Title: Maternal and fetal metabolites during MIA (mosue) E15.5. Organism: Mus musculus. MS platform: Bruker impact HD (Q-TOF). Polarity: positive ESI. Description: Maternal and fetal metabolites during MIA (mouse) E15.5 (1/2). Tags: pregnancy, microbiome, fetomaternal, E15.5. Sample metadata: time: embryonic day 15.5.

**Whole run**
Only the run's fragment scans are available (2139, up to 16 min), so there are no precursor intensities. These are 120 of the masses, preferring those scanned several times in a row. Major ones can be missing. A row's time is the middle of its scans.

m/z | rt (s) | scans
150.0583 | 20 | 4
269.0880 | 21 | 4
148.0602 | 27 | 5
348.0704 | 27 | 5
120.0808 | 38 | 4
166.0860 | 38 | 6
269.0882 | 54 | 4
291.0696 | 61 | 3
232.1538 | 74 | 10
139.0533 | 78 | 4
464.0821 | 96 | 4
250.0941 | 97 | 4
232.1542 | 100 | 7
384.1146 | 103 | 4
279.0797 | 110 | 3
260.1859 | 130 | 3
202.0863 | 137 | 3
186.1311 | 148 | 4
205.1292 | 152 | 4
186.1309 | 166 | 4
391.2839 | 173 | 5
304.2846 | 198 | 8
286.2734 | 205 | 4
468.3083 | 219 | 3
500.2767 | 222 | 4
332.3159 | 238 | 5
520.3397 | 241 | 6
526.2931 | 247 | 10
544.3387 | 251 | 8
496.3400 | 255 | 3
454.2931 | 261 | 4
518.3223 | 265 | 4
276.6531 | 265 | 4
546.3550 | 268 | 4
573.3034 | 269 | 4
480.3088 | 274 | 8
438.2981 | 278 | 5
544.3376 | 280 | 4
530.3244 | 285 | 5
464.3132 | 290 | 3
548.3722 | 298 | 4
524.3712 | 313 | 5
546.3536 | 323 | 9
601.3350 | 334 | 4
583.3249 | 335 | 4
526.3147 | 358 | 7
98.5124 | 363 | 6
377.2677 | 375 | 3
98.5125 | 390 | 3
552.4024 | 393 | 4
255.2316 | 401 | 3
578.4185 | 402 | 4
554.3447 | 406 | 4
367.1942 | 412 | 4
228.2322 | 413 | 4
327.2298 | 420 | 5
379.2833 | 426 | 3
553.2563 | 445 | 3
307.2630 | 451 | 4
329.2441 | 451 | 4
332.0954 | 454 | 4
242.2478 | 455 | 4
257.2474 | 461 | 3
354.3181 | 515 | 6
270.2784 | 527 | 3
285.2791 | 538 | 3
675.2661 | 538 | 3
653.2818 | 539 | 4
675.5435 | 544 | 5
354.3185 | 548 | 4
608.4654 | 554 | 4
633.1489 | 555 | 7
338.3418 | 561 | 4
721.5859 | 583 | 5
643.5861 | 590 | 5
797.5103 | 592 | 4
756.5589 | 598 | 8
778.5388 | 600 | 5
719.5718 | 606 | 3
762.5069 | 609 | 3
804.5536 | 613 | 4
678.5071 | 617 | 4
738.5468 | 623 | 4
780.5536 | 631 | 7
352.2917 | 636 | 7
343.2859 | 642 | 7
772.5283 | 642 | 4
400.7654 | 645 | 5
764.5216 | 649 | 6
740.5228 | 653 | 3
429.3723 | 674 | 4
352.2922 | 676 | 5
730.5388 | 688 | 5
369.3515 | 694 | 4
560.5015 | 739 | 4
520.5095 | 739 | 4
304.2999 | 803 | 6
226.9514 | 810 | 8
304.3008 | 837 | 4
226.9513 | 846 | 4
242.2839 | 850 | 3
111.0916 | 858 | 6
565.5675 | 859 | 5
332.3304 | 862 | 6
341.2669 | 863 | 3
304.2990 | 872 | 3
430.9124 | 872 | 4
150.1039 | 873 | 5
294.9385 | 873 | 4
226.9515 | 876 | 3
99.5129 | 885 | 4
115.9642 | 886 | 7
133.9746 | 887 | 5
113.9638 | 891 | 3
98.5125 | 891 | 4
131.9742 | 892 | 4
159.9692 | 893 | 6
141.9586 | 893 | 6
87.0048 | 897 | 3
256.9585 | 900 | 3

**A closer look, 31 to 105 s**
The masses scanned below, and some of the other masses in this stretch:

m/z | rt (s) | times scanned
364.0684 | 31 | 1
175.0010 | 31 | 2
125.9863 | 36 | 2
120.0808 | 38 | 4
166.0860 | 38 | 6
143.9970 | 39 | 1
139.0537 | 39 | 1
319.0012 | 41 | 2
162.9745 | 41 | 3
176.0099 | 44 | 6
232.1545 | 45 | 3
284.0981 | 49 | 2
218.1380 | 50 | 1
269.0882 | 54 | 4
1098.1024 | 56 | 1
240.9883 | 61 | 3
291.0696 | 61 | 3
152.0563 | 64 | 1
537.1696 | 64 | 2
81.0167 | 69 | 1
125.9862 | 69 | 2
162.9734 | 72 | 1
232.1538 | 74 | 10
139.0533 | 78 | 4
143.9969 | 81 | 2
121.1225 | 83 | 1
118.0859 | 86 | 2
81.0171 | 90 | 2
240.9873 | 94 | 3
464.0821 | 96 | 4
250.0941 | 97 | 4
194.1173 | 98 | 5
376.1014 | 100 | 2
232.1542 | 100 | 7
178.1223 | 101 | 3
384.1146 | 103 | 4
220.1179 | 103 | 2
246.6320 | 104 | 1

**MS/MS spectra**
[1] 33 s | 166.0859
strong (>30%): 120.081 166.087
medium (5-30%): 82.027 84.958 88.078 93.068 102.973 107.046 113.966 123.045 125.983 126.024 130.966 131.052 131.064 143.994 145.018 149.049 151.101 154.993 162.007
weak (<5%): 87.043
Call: Composition C9H12NO2+; not identified further.
Structure candidates, most likely first: Cinnamic acid, O=C(O)C=Cc1ccccc1 as [M+NH4]+ 0.26; Phenylalanine, NC(Cc1ccccc1)C(=O)O as [M+H]+ 0.07; something else 0.67
Annotated peaks: 166.087: C9H12NO2+ precursor; 120.081: C8H10N+ (CH2O2 lost); 87.043: C4H7O2+ (C5H5N lost)

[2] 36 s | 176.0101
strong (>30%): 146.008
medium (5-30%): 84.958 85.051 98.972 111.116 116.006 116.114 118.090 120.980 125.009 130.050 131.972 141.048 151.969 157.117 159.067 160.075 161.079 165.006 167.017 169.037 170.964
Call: No annotation.

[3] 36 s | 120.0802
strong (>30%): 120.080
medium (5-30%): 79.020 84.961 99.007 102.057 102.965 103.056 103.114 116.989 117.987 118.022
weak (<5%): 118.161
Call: Ion formula probably C8H10N+. This scan alone may not settle the call.

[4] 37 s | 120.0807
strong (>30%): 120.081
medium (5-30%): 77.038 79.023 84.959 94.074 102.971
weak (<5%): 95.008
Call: Ion formula probably C8H10N+.

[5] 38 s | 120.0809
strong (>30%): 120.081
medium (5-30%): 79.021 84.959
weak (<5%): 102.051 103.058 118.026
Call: Ion formula probably C8H10N+. This scan alone may not settle the call.

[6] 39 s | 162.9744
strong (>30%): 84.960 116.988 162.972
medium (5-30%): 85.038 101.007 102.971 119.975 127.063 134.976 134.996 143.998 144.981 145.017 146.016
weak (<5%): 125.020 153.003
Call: Reads as inorganic or metal-containing ion. This scan alone may not settle the call.

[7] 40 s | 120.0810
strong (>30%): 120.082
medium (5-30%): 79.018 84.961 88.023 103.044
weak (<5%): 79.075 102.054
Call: Ion formula probably C8H10N+. This scan alone may not settle the call.

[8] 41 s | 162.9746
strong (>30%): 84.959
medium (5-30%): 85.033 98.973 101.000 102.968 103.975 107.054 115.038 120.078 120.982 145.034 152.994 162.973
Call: Reads as inorganic or metal-containing ion.

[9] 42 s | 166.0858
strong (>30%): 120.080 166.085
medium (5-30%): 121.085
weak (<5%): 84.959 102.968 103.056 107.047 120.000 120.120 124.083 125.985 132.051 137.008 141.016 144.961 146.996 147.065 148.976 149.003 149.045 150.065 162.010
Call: Ion C9H12NO2+, likely [M+H]+ of C9H11NO2; structure open. This scan alone may not settle the call.
Structure candidates for C9H11NO2 [M+H]+, most likely first: Phenylalanine, NC(Cc1ccccc1)C(=O)O 0.31; something else 0.69
Annotated peaks: 166.085: C9H12NO2+ precursor; 120.080: C8H10N+ (CH2O2 lost)

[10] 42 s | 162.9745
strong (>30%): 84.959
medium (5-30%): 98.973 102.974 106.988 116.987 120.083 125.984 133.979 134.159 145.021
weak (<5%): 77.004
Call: Reads as inorganic or metal-containing ion. This scan alone may not settle the call.

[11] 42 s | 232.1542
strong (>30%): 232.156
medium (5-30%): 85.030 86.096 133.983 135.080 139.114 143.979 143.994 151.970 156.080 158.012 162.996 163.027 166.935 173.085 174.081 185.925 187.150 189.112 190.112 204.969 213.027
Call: Neutral losses: C6H10O4 to 86.096. Low-mass fragments fit 86.096 C5H12N+.

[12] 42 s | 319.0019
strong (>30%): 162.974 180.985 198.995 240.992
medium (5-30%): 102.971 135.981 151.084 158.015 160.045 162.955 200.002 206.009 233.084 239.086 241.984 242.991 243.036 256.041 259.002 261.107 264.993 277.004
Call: Probably not a sample metabolite as such: iron adduct ion, FeC6H17NO8S+.

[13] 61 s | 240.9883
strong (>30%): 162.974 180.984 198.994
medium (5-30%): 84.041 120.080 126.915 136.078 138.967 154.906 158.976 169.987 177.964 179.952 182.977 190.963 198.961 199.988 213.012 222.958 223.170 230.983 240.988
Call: Reads as inorganic or metal-containing ion. This scan alone may not settle the call.

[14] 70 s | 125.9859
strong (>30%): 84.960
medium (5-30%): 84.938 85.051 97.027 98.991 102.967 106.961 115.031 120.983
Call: Reads as inorganic or metal-containing ion.

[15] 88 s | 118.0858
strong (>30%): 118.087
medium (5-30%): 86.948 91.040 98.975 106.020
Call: Ion formula probably C5H12NO2+.

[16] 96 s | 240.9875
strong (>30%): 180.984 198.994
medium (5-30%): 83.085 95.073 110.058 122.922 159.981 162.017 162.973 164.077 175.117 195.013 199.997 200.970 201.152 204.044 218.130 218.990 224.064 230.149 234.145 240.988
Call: Reads as inorganic or metal-containing ion. This scan alone may not settle the call.

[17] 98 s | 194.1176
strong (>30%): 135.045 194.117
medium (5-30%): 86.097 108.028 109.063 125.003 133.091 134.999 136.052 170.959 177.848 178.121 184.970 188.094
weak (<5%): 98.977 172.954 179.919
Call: Ion C11H16NO2+, likely [M+H]+ of C11H15NO2; structure open.

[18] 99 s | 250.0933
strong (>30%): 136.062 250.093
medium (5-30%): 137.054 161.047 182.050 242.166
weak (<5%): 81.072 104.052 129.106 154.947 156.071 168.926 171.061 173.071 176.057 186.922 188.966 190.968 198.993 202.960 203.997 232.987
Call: Composition C10H12N5O3+; not identified further. This scan alone may not settle the call.
Annotated peaks: 250.093: C10H12N5O3+ precursor; 136.062: C7H8N2O+•

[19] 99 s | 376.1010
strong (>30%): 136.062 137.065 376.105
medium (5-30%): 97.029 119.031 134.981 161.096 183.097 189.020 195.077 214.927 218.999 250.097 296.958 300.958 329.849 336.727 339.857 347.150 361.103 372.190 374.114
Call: Ion formula probably C12H19N5O7P+.
Structure candidates for C12H18N5O7P [M+H]+, most likely first: CCOP(=O)(O)OCC1OC(n2cnc3c(N)ncnc32)C(O)C1O 0.32; COP(=O)(OC)OCC1OC(n2cnc3c(N)ncnc32)C(O)C1O 0.09; something else 0.59
Annotated peaks: 136.062: C5H6N5+; 97.029: C5H5O2+

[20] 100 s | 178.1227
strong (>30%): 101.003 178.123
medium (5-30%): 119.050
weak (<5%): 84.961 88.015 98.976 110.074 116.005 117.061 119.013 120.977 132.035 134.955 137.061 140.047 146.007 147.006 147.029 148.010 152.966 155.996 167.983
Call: Composition C11H16NO+; not identified further. This scan alone may not settle the call. Much of the strong signal is not assigned to this ion.

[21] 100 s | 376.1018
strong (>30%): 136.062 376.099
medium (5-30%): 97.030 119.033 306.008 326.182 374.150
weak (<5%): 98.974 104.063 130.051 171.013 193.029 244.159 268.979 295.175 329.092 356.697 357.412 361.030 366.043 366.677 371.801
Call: Ion formula probably C12H19N5O7P+.
Structure candidates for C12H18N5O7P [M+H]+, most likely first: CCOP(=O)(O)OCC1OC(n2cnc3c(N)ncnc32)C(O)C1O 0.31; COP(=O)(COC1(n2cnc3c(N)ncnc32)OCC(O)C1O)OC 0.05; COP(=O)(OC)OCC1OC(n2cnc3c(N)ncnc32)C(O)C1O 0.04; something else 0.60
Annotated peaks: 376.099: C12H19N5O7P+ precursor; 171.013: C4H3N4O4+; 119.033: C4H7O4+

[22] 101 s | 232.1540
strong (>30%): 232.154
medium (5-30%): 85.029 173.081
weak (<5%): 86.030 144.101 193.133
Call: Lipid: CAR 4:0 (C11H21NO4, [M+H]+). The spectrum gives chain length, not branching or attachment site.
Annotated peaks: 232.154: C11H22NO4+ precursor; 173.081: C8H13O4+ (C3H9N lost); 144.101: C7H14NO2+ (C4H8O2 lost); 85.029: C4H5O2+

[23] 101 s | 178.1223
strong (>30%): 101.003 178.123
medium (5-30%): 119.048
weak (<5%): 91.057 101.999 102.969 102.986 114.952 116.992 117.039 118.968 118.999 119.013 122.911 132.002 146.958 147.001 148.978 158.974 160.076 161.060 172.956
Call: Composition C11H16NO+; not identified further. This scan alone may not settle the call. Much of the strong signal is not assigned to this ion.

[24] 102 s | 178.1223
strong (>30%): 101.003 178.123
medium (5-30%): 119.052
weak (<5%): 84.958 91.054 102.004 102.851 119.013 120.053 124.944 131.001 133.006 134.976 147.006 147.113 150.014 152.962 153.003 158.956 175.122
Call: Composition C11H16NO+; not identified further. This scan alone may not settle the call. Much of the strong signal is not assigned to this ion.

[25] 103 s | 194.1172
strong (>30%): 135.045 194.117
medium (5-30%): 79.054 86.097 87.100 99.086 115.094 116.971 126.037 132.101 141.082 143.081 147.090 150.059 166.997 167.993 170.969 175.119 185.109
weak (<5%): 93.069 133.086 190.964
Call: Ion C11H16NO2+, likely [M+H]+ of C11H15NO2; structure open.

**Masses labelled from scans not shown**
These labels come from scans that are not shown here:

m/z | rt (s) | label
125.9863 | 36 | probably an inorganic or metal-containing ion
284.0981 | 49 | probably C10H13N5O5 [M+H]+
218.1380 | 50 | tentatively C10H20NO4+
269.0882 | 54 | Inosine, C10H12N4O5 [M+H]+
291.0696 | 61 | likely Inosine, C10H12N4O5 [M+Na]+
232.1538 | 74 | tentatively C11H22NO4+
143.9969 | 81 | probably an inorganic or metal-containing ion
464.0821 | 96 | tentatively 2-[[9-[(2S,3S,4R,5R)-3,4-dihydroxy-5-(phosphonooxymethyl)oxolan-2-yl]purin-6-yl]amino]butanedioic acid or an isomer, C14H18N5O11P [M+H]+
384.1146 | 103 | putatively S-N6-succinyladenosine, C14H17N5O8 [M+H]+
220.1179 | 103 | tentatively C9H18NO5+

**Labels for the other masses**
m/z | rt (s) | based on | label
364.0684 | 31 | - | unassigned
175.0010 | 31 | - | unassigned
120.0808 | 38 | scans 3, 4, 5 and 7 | tentatively C8H10N+
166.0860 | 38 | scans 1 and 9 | probably C9H11NO2 [M+H]+
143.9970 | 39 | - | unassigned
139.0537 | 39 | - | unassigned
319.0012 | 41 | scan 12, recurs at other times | probably an iron adduct ion (perhaps background, or a peak's tail)
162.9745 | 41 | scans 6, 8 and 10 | probably an inorganic or metal-containing ion
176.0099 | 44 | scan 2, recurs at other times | unassigned (perhaps background, or a peak's tail)
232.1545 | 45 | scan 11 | unassigned
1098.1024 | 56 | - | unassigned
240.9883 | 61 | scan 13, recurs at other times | probably an inorganic or metal-containing ion (perhaps background, or a peak's tail)
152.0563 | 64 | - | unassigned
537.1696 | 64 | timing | probably [2M+H]+ of the molecule that gives 291.0696 (likely Inosine)
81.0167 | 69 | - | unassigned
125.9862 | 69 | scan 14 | probably an inorganic or metal-containing ion
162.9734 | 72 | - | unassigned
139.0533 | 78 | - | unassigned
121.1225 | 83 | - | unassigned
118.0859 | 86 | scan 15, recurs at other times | tentatively C5H12NO2+ (perhaps background, or a peak's tail)
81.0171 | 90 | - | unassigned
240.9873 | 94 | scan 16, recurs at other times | probably an inorganic or metal-containing ion (perhaps background, or a peak's tail)
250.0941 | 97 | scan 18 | probably C10H12N5O3+
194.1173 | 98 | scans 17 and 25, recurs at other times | probably C11H15NO2 [M+H]+ (perhaps background, or a peak's tail)
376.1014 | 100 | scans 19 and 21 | tentatively C12H19N5O7P+
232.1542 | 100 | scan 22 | CAR 4:0, C11H21NO4 [M+H]+
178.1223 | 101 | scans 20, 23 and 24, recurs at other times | probably C11H16NO+ (the spectrum may be mixed) (perhaps background, or a peak's tail)
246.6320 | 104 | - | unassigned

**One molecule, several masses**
- At 61 s, 2 masses probably come from one molecule, likely Inosine (C10H12N4O5): 291.0696 [M+Na]+ and 537.1696 [2M+H]+.